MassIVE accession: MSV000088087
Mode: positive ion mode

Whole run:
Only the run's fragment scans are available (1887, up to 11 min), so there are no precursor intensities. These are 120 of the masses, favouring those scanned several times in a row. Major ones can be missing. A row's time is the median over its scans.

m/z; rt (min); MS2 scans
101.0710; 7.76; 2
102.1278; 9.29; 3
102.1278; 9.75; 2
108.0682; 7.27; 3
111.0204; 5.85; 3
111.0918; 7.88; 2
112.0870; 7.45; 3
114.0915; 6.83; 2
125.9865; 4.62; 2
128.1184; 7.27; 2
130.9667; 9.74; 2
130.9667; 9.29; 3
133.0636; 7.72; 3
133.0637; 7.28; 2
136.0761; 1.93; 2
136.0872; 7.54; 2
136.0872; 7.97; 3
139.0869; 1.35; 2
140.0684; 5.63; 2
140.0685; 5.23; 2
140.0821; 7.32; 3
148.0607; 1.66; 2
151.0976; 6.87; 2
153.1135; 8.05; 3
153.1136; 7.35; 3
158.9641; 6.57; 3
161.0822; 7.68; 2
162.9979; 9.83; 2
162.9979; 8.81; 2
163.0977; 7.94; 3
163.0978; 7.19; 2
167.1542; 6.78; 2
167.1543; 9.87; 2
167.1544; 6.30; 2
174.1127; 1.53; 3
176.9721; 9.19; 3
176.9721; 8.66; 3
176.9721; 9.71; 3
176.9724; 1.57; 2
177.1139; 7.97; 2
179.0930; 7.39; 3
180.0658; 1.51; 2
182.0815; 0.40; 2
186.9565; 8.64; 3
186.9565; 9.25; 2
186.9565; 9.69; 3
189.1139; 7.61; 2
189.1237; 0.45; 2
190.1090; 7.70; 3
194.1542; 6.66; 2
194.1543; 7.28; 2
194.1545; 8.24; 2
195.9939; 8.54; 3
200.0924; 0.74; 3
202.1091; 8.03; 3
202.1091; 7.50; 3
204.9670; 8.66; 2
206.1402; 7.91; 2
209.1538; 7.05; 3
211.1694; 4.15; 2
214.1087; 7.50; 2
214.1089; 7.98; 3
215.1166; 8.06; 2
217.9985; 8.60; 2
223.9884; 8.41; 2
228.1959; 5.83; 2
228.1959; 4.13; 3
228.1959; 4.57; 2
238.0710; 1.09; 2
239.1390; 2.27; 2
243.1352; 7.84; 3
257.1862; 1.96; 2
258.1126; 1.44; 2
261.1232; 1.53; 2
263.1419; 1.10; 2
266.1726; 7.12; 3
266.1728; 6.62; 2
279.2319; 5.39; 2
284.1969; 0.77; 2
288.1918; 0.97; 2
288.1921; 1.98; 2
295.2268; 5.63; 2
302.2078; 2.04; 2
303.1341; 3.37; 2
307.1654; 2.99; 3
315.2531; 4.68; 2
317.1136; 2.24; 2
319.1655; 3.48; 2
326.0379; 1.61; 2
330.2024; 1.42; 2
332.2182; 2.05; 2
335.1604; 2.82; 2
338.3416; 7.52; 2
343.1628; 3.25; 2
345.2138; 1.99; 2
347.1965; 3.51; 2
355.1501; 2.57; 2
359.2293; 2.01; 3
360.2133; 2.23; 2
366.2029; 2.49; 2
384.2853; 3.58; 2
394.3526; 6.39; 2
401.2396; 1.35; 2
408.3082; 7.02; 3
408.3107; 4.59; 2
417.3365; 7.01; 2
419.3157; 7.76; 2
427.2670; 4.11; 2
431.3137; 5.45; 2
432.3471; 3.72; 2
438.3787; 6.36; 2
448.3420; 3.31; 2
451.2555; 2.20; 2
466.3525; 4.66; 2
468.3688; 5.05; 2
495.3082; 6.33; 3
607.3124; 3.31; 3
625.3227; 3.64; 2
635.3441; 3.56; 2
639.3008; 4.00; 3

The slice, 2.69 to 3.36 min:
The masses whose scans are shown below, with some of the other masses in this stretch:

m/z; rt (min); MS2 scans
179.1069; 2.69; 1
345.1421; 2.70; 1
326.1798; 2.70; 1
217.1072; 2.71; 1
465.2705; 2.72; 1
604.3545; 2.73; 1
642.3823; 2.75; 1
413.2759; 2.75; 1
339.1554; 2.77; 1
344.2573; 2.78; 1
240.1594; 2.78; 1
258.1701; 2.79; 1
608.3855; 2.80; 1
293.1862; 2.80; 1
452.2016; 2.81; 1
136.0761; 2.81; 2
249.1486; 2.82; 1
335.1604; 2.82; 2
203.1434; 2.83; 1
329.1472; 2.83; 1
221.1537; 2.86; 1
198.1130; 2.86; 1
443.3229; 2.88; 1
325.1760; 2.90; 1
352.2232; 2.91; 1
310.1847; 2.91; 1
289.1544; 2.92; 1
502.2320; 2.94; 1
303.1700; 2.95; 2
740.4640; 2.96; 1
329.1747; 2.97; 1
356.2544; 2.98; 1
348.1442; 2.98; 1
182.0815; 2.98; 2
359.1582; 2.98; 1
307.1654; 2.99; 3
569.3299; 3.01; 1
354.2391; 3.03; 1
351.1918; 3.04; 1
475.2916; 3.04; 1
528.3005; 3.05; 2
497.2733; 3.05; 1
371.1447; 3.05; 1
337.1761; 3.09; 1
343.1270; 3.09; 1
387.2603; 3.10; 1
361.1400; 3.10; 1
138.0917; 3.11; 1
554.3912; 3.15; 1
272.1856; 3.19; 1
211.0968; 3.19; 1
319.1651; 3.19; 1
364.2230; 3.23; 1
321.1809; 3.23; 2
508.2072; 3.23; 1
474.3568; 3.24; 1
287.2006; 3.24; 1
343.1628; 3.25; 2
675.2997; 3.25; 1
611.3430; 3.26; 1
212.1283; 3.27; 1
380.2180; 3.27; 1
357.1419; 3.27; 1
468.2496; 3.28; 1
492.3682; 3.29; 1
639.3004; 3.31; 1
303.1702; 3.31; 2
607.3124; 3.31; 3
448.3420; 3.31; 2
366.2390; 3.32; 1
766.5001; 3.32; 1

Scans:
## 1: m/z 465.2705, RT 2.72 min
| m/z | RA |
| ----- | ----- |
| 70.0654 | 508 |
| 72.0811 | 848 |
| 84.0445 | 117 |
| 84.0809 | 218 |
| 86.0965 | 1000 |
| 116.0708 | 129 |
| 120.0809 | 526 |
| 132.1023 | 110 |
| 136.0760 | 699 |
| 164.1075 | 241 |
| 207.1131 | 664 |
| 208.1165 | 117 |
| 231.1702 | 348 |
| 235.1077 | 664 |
Likely formula C23H36N4O6 ([M+H]+, ion C23H37N4O6+).
Peaks: 235.1077 C12H15N2O3+; 231.1702 C11H23N2O3+; 207.1131 C11H15N2O2+; 164.1075 C10H14NO+; 136.0760 C8H10NO+; 132.1023 C6H14NO2+; 120.0809 C8H10N+; 116.0708 C5H10NO2+; 86.0965 C5H12N+; 84.0809 C5H10N+; 84.0445 C4H6NO+; 72.0811 C4H10N+; 70.0654 C4H8N+

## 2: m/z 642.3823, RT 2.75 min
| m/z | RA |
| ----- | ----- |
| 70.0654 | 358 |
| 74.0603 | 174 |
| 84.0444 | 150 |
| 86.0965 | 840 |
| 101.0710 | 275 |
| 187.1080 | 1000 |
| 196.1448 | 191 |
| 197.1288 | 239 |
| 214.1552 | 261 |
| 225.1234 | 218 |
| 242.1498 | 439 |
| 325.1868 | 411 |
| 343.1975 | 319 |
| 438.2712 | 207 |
Likely formula C29H51N7O9 ([M+H]+, ion C29H52N7O9+).
Peaks: 242.1498 C11H20N3O3+; 225.1234 C11H17N2O3+; 214.1552 C10H20N3O2+; 197.1288 C10H17N2O2+; 196.1448 C10H18N3O+; 187.1080 C8H15N2O3+; 101.0710 C4H9N2O+; 86.0965 C5H12N+; 84.0444 C4H6NO+; 74.0603 C3H8NO+; 70.0654 C4H8N+

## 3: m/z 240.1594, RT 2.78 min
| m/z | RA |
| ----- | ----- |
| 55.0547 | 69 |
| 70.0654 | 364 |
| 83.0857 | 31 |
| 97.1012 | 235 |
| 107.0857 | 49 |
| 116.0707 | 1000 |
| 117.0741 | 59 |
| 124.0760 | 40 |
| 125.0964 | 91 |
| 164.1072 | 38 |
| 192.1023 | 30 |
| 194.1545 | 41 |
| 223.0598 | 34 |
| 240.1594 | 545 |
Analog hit: 3-hydroxylauroyl proline | CCCCCCCCCC(O)CC(=O)N1CCCC1C(=O)O | [M+H-H2O]+ | delta -56.0626 | -C4H8. 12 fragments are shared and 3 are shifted. That gives C13H22NO3+. The scaffold is a hypothesis.
Peaks: 240.1594 C13H22NO3+ (precursor); 194.1545 C12H20NO+; 125.0964 C8H13O+; 116.0707 C5H10NO2+; 107.0857 C8H11+; 97.1012 C7H13+; 83.0857 C6H11+; 70.0654 C4H8N+; 55.0547 C4H7+

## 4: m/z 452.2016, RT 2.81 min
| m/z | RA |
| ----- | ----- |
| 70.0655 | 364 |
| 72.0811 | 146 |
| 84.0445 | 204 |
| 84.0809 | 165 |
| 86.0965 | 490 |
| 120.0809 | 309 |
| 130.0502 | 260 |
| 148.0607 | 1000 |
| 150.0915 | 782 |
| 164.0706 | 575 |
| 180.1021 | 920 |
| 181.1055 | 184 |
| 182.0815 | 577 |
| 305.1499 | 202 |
By mass alone: 150.0915 C9H12NO+, 148.0607 C5H10NO4+, 130.0502 C5H8NO3+, 120.0809 C8H10N+, 86.0965 C5H12N+, 84.0809 C5H10N+, 84.0445 C4H6NO+, 72.0811 C4H10N+, 70.0655 C4H8N+. Commonly read as 120.0809 (phenylalanine immonium), 86.0965 (leucine or isoleucine immonium), 84.0809 (lysine or pipecolate immonium), though other structures fit.

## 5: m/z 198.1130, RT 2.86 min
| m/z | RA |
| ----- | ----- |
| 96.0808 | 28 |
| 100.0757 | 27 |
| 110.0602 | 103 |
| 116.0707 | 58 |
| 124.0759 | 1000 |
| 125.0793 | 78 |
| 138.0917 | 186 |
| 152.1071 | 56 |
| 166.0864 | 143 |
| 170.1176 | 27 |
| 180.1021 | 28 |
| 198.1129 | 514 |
Likely formula C10H15NO3 ([M+H]+, ion C10H16NO3+).
Peaks: 198.1129 C10H16NO3+ (precursor); 166.0864 C9H12NO2+; 152.1071 C9H14NO+; 138.0917 C8H12NO+; 124.0759 C7H10NO+; 116.0707 C5H10NO2+; 110.0602 C6H8NO+

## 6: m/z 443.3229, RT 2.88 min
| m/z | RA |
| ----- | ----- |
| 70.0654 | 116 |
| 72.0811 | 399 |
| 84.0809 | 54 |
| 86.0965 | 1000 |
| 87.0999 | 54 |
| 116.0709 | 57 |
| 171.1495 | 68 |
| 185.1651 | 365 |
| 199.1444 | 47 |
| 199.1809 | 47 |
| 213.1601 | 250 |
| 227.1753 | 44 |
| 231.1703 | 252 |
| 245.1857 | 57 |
Likely formula C22H42N4O5 ([M+H]+, ion C22H43N4O5+).
Peaks: 245.1857 C12H25N2O3+; 231.1703 C11H23N2O3+; 227.1753 C12H23N2O2+; 213.1601 C11H21N2O2+; 199.1809 C11H23N2O+; 199.1444 C10H19N2O2+; 185.1651 C10H21N2O+; 171.1495 C9H19N2O+; 116.0709 C5H10NO2+; 86.0965 C5H12N+; 84.0809 C5H10N+; 72.0811 C4H10N+; 70.0654 C4H8N+

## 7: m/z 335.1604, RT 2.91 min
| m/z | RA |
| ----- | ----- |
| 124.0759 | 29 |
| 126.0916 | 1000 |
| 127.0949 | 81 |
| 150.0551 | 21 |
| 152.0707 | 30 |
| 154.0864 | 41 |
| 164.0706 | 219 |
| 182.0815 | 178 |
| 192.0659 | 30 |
Best ion formula, uncertain: C17H23N2O5+.
Peaks: 182.0815 C9H12NO3+; 164.0706 C9H10NO2+; 154.0864 C8H12NO2+; 126.0916 C7H12NO+

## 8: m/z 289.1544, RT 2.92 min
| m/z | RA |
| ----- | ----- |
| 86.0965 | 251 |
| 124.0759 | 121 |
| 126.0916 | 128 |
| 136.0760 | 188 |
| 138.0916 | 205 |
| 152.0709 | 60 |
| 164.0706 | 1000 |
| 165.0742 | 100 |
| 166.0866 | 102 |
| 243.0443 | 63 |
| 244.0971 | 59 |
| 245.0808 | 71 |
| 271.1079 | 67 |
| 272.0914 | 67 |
Best ion formula, uncertain: C16H21N2O3+.
Peaks: 244.0971 C14H14NO3+; 166.0866 C9H12NO2+; 164.0706 C9H10NO2+; 152.0709 C8H10NO2+; 138.0916 C8H12NO+; 136.0760 C8H10NO+; 126.0916 C7H12NO+; 124.0759 C7H10NO+; 86.0965 C5H12N+

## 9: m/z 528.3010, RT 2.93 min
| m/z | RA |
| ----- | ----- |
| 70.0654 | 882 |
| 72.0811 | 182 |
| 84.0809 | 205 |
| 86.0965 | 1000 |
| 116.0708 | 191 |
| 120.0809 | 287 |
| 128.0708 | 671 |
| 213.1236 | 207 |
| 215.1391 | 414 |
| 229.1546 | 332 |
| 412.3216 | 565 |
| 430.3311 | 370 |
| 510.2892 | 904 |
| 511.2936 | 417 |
Best ion formula, uncertain: C27H46NO7S+.
Peaks: 510.2892 C27H44NO6S+; 430.3311 C27H44NO3+; 128.0708 C6H10NO2+; 120.0809 C8H10N+; 116.0708 C5H10NO2+; 86.0965 C5H12N+; 84.0809 C5H10N+; 72.0811 C4H10N+; 70.0654 C4H8N+

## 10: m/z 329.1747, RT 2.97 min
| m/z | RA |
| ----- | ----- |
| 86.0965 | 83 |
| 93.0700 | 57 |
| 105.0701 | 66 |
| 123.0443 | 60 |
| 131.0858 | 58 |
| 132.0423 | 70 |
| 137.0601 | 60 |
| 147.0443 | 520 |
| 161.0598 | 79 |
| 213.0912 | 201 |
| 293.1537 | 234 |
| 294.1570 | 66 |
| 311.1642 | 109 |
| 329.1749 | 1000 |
Precursor ion composition C20H25O4+; no structure assigned.
Peaks: 329.1749 C20H25O4+ (precursor); 311.1642 C20H23O3+; 293.1537 C20H21O2+; 213.0912 C14H13O2+; 161.0598 C10H9O2+; 147.0443 C9H7O2+; 137.0601 C8H9O2+; 131.0858 C10H11+; 123.0443 C7H7O2+; 105.0701 C8H9+; 93.0700 C7H9+

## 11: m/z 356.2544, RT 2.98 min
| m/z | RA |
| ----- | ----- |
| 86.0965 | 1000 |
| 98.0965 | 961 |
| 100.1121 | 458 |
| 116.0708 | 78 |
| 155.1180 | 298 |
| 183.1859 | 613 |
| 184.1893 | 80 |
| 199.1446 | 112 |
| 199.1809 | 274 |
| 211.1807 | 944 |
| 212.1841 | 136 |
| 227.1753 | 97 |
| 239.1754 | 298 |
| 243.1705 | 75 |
Best ion formula, uncertain: C18H34N3O4+.
Peaks: 243.1705 C12H23N2O3+; 239.1754 C13H23N2O2+; 227.1753 C12H23N2O2+; 211.1807 C12H23N2O+; 199.1809 C11H23N2O+; 199.1446 C10H19N2O2+; 183.1859 C11H23N2+; 155.1180 C8H15N2O+; 116.0708 C5H10NO2+; 100.1121 C6H14N+; 98.0965 C6H12N+; 86.0965 C5H12N+

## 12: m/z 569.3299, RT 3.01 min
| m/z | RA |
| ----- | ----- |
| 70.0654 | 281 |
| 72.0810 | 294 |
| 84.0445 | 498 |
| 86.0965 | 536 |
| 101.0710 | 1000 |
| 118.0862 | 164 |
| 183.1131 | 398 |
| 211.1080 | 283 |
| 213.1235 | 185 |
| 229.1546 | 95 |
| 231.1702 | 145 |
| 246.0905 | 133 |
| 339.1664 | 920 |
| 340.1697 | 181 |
Likely formula C26H44N6O8 ([M+H]+, ion C26H45N6O8+).
Structure candidates for C26H44N6O8 [M+H]+, most likely first: CCC(C)C(NC(=O)C(CCC(N)=O)NC(=O)C(NC(=O)C1CCC(=O)N1)C(C)C)C(=O)NC(C(=O)O)C(C)C (in silico), p=0.06; CC(C)CC(NC(=O)C(CCC(N)=O)NC(=O)C(NC(=O)C1CCC(=O)N1)C(C)C)C(=O)NC(C(=O)O)C(C)C (in silico), p=0.05; not listed, p=0.89
Peaks: 339.1664 C15H23N4O5+; 246.0905 C15H10N4+•; 231.1702 C11H23N2O3+; 229.1546 C11H21N2O3+; 213.1235 C10H17N2O3+; 211.1080 C10H15N2O3+; 183.1131 C9H15N2O2+; 118.0862 C5H12NO2+; 101.0710 C4H9N2O+; 86.0965 C5H12N+; 84.0445 C4H6NO+; 72.0810 C4H10N+; 70.0654 C4H8N+

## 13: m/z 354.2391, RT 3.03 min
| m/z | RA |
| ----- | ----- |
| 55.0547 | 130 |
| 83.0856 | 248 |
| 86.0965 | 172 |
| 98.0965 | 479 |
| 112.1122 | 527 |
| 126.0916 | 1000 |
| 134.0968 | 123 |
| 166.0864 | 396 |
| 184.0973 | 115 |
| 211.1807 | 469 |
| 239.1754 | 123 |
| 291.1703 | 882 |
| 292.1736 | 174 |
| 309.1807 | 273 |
Ion formula C18H32N3O4+; adduct and structure open.
Peaks: 309.1807 C16H25N2O4+; 291.1703 C16H23N2O3+; 239.1754 C13H23N2O2+; 211.1807 C12H23N2O+; 184.0973 C9H14NO3+; 166.0864 C9H12NO2+; 134.0968 C9H12N+; 126.0916 C7H12NO+; 112.1122 C7H14N+; 98.0965 C6H12N+; 86.0965 C5H12N+; 83.0856 C6H11+; 55.0547 C4H7+

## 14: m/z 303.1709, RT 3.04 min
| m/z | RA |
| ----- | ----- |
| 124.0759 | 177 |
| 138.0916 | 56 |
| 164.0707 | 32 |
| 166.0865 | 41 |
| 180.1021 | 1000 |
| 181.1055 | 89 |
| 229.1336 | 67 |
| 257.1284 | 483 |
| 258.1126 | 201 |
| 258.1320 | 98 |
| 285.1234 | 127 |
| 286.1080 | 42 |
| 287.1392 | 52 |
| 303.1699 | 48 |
Best ion formula, uncertain: C17H23N2O3+.
Peaks: 303.1699 C17H23N2O3+ (precursor); 287.1392 C16H19N2O3+; 258.1126 C15H16NO3+; 257.1284 C15H17N2O2+; 229.1336 C14H17N2O+; 180.1021 C10H14NO2+; 166.0865 C9H12NO2+; 138.0916 C8H12NO+; 124.0759 C7H10NO+

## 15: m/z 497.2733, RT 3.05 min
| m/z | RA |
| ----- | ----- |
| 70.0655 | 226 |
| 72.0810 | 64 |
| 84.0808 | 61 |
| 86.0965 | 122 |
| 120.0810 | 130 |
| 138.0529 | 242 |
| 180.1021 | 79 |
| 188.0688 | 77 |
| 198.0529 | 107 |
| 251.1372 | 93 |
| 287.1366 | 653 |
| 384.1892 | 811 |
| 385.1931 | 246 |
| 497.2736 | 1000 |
Likely formula C25H38N4O5 ([M+Na]+, ion C25H38N4NaO5+). Likely class: Polypeptides.
Structure candidates for C25H38N4O5 [M+Na]+, most likely first: CCC(C)C(NC(=O)C1CCCN1C(=O)C(Cc1ccccc1)NC(=O)C(N)C(C)C)C(=O)O (in silico), p=0.07; CC(C)CC(NC(=O)C1CCCN1C(=O)C(Cc1ccccc1)NC(=O)C(N)C(C)C)C(=O)O (in silico), p=0.06; not listed, p=0.87
Peaks: 497.2736 C25H38N4NaO5+ (precursor); 384.1892 C19H27N3NaO4+; 287.1366 C14H20N2NaO3+; 251.1372 C11H20N2NaO3+; 198.0529 C10H9NNaO2+; 188.0688 C9H11NNaO2+; 180.1021 C10H14NO2+; 138.0529 C5H9NNaO2+; 120.0810 C8H10N+; 86.0965 C5H12N+; 84.0808 C5H10N+; 72.0810 C4H10N+; 70.0655 C4H8N+

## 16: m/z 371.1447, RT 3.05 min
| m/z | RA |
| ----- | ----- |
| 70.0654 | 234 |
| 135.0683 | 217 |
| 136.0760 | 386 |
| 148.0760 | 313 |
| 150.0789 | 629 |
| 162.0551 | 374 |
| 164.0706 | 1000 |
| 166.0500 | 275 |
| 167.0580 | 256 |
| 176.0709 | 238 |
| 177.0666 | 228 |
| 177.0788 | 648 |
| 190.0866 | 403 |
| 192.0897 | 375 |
Ranked ion formulas (unconfirmed): C16H23N2O8+ 0.70. Top candidate: [M+H]+ of C16H22N2O8. Under C16H23N2O8+: fragments: 190.0866 C11H12NO2+, 177.0666 C9H9N2O2+, 176.0709 C10H10NO2+, 166.0500 C8H8NO3+, 164.0706 C9H10NO2+, 162.0551 C9H8NO2+, 148.0760 C9H10NO+, 136.0760 C8H10NO+, 70.0654 C4H8N+.

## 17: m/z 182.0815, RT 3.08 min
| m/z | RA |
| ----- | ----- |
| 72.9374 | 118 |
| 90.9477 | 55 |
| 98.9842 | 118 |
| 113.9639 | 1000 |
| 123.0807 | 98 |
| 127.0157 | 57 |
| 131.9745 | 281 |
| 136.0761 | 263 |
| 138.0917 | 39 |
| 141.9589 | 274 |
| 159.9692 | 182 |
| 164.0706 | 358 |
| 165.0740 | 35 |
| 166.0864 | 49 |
Best ion formula, uncertain: C9H12NO3+. Some main peaks are unassigned, so the spectrum may be mixed.

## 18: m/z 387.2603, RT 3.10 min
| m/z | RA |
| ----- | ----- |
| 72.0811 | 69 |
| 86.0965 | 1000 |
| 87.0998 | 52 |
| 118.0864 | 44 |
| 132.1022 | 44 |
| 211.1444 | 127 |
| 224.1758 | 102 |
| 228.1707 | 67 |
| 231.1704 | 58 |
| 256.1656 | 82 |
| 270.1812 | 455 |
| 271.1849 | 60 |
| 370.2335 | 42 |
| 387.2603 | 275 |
Likely formula C18H34N4O5 ([M+H]+, ion C18H35N4O5+).
Peaks: 387.2603 C18H35N4O5+ (precursor); 370.2335 C18H32N3O5+; 270.1812 C13H24N3O3+; 256.1656 C12H22N3O3+; 231.1704 C11H23N2O3+; 228.1707 C11H22N3O2+; 224.1758 C12H22N3O+; 211.1444 C11H19N2O2+; 132.1022 C6H14NO2+; 118.0864 C5H12NO2+; 86.0965 C5H12N+; 72.0811 C4H10N+

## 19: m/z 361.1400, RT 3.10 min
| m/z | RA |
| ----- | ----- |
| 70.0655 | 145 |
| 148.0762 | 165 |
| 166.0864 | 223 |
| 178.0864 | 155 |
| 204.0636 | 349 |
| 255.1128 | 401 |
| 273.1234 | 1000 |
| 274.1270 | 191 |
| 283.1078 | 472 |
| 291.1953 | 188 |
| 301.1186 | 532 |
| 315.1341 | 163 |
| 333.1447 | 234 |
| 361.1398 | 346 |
Likely formula C18H20N2O6 ([M+H]+, ion C18H21N2O6+).
Structure candidates for C18H20N2O6 [M+H]+, most likely first: CC1=C(CCC(=O)O)C(=Cc2[nH]c(C=O)c(C)c2CCC(=O)O)NC1=O (in silico), p=0.09; Cc1c(-c2[nH]c(C=O)c(CCC(=O)O)c2C)[nH]c(C=O)c1CCC(=O)O (in silico), p=0.03; Cc1c(C=O)[nH]c(-c2[nH]c(C=O)c(C)c2CCC(=O)O)c1CCC(=O)O (in silico), p=0.03; not listed, p=0.85
Peaks: 361.1398 C18H21N2O6+ (precursor); 333.1447 C17H21N2O5+; 315.1341 C17H19N2O4+; 301.1186 C16H17N2O4+; 283.1078 C16H15N2O3+; 273.1234 C15H17N2O3+; 255.1128 C15H15N2O2+; 178.0864 C10H12NO2+; 166.0864 C9H12NO2+; 148.0762 C9H10NO+; 70.0655 C4H8N+

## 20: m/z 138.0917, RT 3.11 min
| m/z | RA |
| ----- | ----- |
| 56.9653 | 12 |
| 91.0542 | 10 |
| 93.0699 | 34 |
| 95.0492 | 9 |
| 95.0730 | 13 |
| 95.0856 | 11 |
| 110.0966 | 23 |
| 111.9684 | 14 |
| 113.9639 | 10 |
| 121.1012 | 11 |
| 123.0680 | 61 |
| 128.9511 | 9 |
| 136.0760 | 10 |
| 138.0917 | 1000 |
Ion formula C8H12NO+; adduct and structure open.
Structure candidates for C8H11NO [M+H]+, most likely first: 4-hydroxy-2,6-dimethylaniline, Cc1cc(O)cc(C)c1N, p=0.13; 4-Amino-2,3-dimethylphenol, Cc1c(N)ccc(O)c1C, p=0.04; not listed, p=0.83
Peaks: 138.0917 C8H12NO+ (precursor); 123.0680 C7H9NO+•; 110.0966 C7H12N+; 95.0856 C7H11+; 95.0492 C6H7O+; 93.0699 C7H9+; 91.0542 C7H7+

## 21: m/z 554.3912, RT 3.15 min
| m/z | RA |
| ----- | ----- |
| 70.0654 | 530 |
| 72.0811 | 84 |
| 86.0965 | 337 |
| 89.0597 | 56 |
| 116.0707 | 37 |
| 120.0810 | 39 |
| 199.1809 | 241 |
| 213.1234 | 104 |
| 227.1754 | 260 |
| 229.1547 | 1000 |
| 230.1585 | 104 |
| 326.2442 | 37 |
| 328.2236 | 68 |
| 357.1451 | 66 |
Likely formula C28H51N5O6 ([M+H]+, ion C28H52N5O6+).
Peaks: 328.2236 C16H30N3O4+; 229.1547 C11H21N2O3+; 227.1754 C12H23N2O2+; 213.1234 C10H17N2O3+; 199.1809 C11H23N2O+; 86.0965 C5H12N+; 72.0811 C4H10N+; 70.0654 C4H8N+

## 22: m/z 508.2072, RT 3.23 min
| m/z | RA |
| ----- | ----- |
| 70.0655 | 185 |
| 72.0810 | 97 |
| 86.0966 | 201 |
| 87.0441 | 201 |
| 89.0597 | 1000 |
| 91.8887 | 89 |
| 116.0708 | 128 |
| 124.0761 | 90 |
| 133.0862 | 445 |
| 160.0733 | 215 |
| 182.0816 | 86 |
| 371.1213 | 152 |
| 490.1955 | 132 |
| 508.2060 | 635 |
By mass alone: 133.0862 C6H13O3+, 124.0761 C7H10NO+, 116.0708 C5H10NO2+, 89.0597 C4H9O2+, 87.0441 C4H7O2+, 86.0966 C5H12N+, 72.0810 C4H10N+, 70.0655 C4H8N+. Commonly read as 133.0862 (polyethylene glycol unit), 89.0597 (polyethylene glycol unit), 86.0966 (leucine or isoleucine immonium), though other structures fit.

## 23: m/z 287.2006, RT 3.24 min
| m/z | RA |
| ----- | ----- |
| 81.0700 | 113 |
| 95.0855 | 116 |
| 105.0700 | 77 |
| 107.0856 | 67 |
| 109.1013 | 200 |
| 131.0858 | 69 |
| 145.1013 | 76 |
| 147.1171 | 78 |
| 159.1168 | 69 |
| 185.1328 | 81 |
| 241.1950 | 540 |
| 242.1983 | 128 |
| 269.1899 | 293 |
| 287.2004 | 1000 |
Ion formula C19H27O2+; adduct and structure open.
Peaks: 287.2004 C19H27O2+ (precursor); 269.1899 C19H25O+; 241.1950 C18H25+; 185.1328 C14H17+; 159.1168 C12H15+; 147.1171 C11H15+; 145.1013 C11H13+; 131.0858 C10H11+; 109.1013 C8H13+; 107.0856 C8H11+; 105.0700 C8H9+; 95.0855 C7H11+; 81.0700 C6H9+

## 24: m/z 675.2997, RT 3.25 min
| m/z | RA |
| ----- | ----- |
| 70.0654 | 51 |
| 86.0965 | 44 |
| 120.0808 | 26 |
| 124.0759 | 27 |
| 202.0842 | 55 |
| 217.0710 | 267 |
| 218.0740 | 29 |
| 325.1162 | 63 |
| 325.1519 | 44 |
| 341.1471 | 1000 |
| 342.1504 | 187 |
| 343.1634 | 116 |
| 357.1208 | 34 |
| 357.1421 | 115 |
Best ion formula, uncertain: C34H44N4NaO9+. This ion alone may not settle the call.
Peaks: 343.1634 C17H24N2NaO4+; 325.1162 C16H18N2NaO4+; 217.0710 C9H13O6+; 202.0842 C10H13NNaO2+; 86.0965 C5H12N+; 70.0654 C4H8N+

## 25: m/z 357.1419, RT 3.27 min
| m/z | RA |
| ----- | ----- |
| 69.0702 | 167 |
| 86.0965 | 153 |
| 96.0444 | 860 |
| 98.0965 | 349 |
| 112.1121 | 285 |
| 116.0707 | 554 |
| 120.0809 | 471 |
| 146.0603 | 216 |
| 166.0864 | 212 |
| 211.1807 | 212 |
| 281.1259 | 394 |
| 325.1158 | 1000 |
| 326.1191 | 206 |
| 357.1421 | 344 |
Ion formula C17H22N2NaO5+; adduct and structure open. This ion alone may not settle the call.
Peaks: 357.1421 C17H22N2NaO5+ (precursor); 325.1158 C16H18N2NaO4+; 281.1259 C15H18N2NaO2+; 166.0864 C9H12NO2+; 146.0603 C9H8NO+; 120.0809 C8H10N+; 116.0707 C5H10NO2+; 112.1121 C7H14N+; 98.0965 C6H12N+; 96.0444 C5H6NO+; 86.0965 C5H12N+; 69.0702 C5H9+

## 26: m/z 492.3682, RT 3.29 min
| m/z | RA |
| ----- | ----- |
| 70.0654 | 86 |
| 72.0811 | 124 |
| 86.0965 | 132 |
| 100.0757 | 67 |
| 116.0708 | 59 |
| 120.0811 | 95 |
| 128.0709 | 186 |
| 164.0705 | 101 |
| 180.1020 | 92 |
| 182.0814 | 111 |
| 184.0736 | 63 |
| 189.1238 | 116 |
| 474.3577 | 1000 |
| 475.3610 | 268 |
Best ion formula, uncertain: C29H50NO5+.
Peaks: 474.3577 C29H48NO4+; 182.0814 C9H12NO3+; 180.1020 C10H14NO2+; 164.0705 C9H10NO2+; 128.0709 C6H10NO2+; 120.0811 C8H10N+; 116.0708 C5H10NO2+; 100.0757 C5H10NO+; 86.0965 C5H12N+; 72.0811 C4H10N+; 70.0654 C4H8N+

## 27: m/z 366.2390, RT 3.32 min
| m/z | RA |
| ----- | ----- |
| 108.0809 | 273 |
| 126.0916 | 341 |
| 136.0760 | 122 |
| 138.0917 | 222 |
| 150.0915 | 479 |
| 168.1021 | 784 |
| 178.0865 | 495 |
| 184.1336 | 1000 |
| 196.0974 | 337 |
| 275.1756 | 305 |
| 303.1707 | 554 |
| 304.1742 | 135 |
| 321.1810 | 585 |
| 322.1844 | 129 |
Formula only (level 4): C19H31N3O4, [M+H]+.
Peaks: 321.1810 C17H25N2O4+; 303.1707 C17H23N2O3+; 275.1756 C16H23N2O2+; 196.0974 C10H14NO3+; 184.1336 C10H18NO2+; 178.0865 C10H12NO2+; 168.1021 C9H14NO2+; 150.0915 C9H12NO+; 138.0917 C8H12NO+; 136.0760 C8H10NO+; 126.0916 C7H12NO+; 108.0809 C7H10N+

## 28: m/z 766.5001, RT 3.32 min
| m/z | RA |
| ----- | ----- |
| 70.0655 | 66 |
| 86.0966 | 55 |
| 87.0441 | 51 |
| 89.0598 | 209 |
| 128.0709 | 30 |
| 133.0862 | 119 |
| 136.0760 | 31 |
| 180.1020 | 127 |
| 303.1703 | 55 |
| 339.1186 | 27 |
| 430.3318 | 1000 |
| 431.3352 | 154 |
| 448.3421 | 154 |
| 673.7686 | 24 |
By mass alone: 133.0862 C6H13O3+, 89.0598 C4H9O2+, 87.0441 C4H7O2+, 86.0966 C5H12N+, 70.0655 C4H8N+. Commonly read as 89.0598 (polyethylene glycol unit), though other structures fit.

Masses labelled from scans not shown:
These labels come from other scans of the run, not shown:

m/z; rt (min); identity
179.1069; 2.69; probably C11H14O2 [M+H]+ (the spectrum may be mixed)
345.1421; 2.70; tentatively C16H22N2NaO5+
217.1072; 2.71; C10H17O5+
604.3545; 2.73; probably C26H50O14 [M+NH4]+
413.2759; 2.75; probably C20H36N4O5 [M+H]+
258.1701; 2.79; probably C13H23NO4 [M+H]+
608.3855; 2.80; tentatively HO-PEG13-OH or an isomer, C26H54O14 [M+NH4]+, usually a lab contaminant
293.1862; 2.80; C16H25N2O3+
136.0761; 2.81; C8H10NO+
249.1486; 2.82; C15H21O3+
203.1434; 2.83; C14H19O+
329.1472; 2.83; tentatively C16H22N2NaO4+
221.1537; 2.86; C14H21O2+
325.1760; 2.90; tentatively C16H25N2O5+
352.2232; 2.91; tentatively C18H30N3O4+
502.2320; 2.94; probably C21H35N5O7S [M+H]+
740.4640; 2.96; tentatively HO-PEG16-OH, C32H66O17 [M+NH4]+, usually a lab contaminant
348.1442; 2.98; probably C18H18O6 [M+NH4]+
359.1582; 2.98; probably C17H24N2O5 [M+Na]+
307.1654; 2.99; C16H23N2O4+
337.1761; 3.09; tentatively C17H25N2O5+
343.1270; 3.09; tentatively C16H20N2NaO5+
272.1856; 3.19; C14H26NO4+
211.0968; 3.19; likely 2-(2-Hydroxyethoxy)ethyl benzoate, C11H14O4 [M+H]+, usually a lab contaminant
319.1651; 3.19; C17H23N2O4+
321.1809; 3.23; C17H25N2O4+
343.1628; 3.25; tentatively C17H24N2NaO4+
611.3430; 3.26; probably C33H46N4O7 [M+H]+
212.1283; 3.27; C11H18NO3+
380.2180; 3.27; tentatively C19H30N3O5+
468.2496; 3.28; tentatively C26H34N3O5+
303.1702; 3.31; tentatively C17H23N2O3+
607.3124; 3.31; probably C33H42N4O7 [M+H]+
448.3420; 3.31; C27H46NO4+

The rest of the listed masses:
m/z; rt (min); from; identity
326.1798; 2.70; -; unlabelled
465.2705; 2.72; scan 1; probably C23H36N4O6 [M+H]+
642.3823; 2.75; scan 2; probably C29H51N7O9 [M+H]+
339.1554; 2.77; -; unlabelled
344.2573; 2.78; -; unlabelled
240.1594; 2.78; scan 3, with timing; probably [M+H-H2O]+ of the molecule that gives 258.1701 (C13H23NO4)
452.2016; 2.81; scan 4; unlabelled
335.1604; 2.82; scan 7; tentatively C17H23N2O5+
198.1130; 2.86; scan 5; probably C10H15NO3 [M+H]+
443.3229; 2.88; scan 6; probably C22H42N4O5 [M+H]+
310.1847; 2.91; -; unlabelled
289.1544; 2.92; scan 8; tentatively C16H21N2O3+
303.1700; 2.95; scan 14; tentatively C17H23N2O3+
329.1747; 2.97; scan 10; C20H25O4+
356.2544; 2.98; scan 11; tentatively C18H34N3O4+
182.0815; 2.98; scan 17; tentatively C9H12NO3+ (the spectrum may be mixed)
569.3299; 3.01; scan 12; probably C26H44N6O8 [M+H]+
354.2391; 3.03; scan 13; C18H32N3O4+
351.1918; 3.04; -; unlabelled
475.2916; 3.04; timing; probably [M+H]+ of the molecule that gives 497.2733 (C25H38N4O5)
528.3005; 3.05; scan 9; tentatively C27H46NO7S+
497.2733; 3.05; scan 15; probably C25H38N4O5 [M+Na]+
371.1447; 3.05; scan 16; unlabelled
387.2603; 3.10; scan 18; probably C18H34N4O5 [M+H]+
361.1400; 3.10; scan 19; probably C18H20N2O6 [M+H]+
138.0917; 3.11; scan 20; C8H12NO+
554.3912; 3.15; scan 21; probably C28H51N5O6 [M+H]+
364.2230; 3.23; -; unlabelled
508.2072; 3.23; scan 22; unlabelled
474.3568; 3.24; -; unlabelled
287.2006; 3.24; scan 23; C19H27O2+
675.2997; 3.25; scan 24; tentatively C34H44N4NaO9+
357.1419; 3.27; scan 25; probably C17H22N2NaO5+
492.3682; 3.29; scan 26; tentatively C29H50NO5+
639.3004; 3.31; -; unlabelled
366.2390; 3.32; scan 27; probably C19H31N3O4 [M+H]+
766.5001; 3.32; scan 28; unlabelled

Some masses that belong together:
- At 2.79 min, 2 masses probably come from one molecule, C13H23NO4: 258.1701 [M+H]+ and 240.1594 [M+H-H2O]+.
- At 3.05 min, 2 masses probably come from one molecule, C25H38N4O5: 497.2733 [M+Na]+ and 475.2916 [M+H]+.